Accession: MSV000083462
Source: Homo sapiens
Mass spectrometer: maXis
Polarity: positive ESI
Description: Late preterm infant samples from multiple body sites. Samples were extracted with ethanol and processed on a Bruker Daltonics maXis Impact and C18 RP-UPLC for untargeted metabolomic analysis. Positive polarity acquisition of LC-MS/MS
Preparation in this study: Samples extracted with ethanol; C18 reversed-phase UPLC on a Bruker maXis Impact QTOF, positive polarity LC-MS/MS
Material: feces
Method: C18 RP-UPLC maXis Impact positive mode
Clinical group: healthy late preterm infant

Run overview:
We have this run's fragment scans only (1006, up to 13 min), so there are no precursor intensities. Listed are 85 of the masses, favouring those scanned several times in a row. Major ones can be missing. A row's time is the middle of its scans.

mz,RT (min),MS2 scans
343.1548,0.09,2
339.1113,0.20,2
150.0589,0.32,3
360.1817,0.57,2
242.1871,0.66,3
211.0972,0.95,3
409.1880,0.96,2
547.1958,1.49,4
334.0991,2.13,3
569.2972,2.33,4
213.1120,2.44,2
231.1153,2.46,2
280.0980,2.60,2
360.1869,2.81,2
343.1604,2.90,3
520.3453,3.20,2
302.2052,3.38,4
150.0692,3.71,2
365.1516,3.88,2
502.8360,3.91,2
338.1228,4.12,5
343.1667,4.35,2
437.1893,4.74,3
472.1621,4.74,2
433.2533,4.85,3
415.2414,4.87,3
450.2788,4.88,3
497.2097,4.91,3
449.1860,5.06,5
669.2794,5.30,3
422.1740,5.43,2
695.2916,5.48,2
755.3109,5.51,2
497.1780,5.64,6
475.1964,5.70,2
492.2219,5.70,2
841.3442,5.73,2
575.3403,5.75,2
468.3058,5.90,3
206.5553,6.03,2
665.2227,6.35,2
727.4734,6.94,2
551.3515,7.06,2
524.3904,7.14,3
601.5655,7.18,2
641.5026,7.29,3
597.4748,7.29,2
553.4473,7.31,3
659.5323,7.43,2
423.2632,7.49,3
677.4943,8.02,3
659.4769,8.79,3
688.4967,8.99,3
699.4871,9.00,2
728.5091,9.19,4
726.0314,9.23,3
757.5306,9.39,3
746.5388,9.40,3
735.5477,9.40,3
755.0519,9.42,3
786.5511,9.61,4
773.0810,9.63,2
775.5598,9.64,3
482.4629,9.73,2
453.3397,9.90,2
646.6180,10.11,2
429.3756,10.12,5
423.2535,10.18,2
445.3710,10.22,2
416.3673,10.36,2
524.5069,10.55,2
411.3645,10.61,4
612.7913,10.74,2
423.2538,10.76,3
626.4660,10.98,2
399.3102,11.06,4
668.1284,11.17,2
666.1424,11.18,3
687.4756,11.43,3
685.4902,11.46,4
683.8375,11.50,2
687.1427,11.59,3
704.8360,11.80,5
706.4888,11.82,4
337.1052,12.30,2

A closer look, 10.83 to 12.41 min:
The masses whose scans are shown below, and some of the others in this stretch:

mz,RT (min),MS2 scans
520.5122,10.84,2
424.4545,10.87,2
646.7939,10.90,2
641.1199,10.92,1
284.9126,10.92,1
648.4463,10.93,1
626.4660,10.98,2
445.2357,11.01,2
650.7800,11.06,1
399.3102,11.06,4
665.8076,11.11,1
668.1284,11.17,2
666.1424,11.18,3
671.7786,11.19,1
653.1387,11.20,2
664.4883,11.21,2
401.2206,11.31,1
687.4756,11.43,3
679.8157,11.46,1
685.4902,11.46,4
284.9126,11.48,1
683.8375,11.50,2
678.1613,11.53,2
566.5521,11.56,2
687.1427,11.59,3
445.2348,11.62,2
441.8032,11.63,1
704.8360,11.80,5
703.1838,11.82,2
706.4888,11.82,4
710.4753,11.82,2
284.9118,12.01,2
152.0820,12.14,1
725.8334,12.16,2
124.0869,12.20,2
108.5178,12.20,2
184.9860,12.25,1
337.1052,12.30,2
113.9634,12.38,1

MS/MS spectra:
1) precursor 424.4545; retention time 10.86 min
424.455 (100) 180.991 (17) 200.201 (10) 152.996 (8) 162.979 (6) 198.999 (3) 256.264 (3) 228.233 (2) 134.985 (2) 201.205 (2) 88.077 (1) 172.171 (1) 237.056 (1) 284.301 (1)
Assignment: Ion formula C28H58NO+; adduct and structure open. A better scan would help confirm this.

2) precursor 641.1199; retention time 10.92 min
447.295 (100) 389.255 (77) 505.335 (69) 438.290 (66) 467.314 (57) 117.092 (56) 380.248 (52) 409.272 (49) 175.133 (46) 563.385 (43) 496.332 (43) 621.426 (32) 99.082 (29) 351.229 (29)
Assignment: Unknown.

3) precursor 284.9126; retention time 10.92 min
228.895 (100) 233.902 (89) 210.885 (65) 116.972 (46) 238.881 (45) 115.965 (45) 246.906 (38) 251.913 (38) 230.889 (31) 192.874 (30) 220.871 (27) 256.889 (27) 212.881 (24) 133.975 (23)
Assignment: Reads as inorganic or metal-containing ion. Estimated probability 0.80.

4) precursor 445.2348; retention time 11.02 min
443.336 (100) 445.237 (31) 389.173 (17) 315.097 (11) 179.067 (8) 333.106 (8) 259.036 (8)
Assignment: Best ion formula, uncertain: C20H39NaO7P+. Much of the strong signal is not assigned to this ion.

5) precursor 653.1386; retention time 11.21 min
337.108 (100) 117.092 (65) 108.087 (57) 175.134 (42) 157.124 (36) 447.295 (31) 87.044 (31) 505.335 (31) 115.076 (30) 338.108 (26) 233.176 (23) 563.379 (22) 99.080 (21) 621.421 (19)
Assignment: Fragments with one fitting formula: 87.044 C4H7O2+.

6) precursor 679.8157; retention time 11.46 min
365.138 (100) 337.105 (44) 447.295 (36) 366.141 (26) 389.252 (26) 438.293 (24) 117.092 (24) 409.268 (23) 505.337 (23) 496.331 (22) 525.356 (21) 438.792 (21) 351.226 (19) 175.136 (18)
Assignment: No annotation.

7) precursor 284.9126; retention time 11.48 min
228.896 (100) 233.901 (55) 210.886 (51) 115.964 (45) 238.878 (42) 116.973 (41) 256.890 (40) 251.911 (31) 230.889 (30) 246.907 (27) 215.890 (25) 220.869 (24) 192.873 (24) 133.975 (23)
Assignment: Reads as inorganic or metal-containing ion. Estimated probability 0.80.

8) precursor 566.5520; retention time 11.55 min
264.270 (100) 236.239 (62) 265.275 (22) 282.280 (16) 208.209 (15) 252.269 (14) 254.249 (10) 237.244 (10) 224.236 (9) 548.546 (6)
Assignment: [M+H]+ of Cer 36:1;O2, C36H71NO3 (rule-based lipid annotation).
Peaks:
548.546 C36H70NO2+ (H2O lost)
282.280 C18H36NO+
264.270 C18H34N+
254.249 C16H32NO+
252.269 C17H34N+
236.239 C16H30N+
224.236 C15H30N+
208.209 C14H26N+

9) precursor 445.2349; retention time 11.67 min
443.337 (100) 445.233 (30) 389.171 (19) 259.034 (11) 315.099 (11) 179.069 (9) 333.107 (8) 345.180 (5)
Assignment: Best ion formula, uncertain: C20H39NaO7P+. Much of the strong signal is not assigned to this ion.

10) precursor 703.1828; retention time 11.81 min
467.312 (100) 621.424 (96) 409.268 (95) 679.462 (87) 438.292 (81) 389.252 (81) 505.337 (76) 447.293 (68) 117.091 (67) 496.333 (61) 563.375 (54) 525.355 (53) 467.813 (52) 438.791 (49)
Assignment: No confident match or formula.

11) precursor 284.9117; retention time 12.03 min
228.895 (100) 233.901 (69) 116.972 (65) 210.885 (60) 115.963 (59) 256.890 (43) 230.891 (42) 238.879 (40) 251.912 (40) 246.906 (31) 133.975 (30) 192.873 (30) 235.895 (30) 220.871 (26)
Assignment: Reads as inorganic or metal-containing ion. Estimated probability 0.80.

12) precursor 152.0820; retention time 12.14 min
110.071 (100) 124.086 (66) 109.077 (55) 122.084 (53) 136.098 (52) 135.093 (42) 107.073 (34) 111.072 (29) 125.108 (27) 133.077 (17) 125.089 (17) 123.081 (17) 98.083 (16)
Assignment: Likely formula C7H9N3O ([M+H]+, ion C7H10N3O+).

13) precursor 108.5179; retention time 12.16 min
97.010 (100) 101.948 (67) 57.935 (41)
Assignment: Reads as inorganic or metal-containing ion. A better scan would help confirm this. Estimated probability 0.76.

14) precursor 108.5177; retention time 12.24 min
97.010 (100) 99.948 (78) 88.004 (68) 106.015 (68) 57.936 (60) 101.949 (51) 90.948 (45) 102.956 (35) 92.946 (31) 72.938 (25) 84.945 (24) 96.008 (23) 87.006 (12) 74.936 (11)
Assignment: Reads as inorganic or metal-containing ion. A better scan would help confirm this. Estimated probability 0.75.

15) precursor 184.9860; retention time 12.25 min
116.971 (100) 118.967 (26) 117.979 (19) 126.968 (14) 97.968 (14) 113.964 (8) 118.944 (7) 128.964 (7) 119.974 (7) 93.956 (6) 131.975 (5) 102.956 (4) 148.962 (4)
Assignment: Reads as inorganic or metal-containing ion. Estimated probability 0.80.

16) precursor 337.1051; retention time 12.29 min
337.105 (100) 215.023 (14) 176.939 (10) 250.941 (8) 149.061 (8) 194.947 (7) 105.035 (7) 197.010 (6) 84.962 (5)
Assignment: Best ion formula, uncertain: C18H18NaO5+. A better scan would help confirm this.

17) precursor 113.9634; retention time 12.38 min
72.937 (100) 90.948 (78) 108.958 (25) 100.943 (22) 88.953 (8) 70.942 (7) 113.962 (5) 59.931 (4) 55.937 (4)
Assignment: Reads as inorganic or metal-containing ion. Estimated probability 0.80.

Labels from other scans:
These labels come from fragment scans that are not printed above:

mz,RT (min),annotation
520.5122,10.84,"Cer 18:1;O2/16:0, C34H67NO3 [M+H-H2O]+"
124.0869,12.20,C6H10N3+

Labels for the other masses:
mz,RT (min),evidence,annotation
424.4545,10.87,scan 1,probably C28H58NO+
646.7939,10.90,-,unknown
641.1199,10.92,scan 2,unknown
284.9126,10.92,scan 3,probably an inorganic or metal-containing ion
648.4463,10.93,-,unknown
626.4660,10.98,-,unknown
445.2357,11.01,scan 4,tentatively C20H39NaO7P+ (the spectrum may be mixed)
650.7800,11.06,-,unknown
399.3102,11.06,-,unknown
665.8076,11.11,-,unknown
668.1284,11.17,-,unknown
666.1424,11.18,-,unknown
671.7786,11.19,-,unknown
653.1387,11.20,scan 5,unknown
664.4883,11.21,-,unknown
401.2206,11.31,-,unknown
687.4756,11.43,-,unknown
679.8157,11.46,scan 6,unknown
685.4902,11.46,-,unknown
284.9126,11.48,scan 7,probably an inorganic or metal-containing ion
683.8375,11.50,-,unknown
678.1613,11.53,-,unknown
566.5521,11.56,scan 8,"Cer 36:1;O2, C36H71NO3 [M+H]+"
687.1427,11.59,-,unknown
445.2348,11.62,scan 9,tentatively C20H39NaO7P+ (the spectrum may be mixed)
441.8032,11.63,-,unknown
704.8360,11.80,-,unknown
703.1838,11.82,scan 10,unknown
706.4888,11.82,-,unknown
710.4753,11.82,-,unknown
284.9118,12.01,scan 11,probably an inorganic or metal-containing ion
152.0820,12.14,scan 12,probably C7H9N3O [M+H]+
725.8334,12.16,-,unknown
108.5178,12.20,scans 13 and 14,probably an inorganic or metal-containing ion
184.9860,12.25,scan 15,probably an inorganic or metal-containing ion
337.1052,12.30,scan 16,tentatively C18H18NaO5+
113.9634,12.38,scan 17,probably an inorganic or metal-containing ion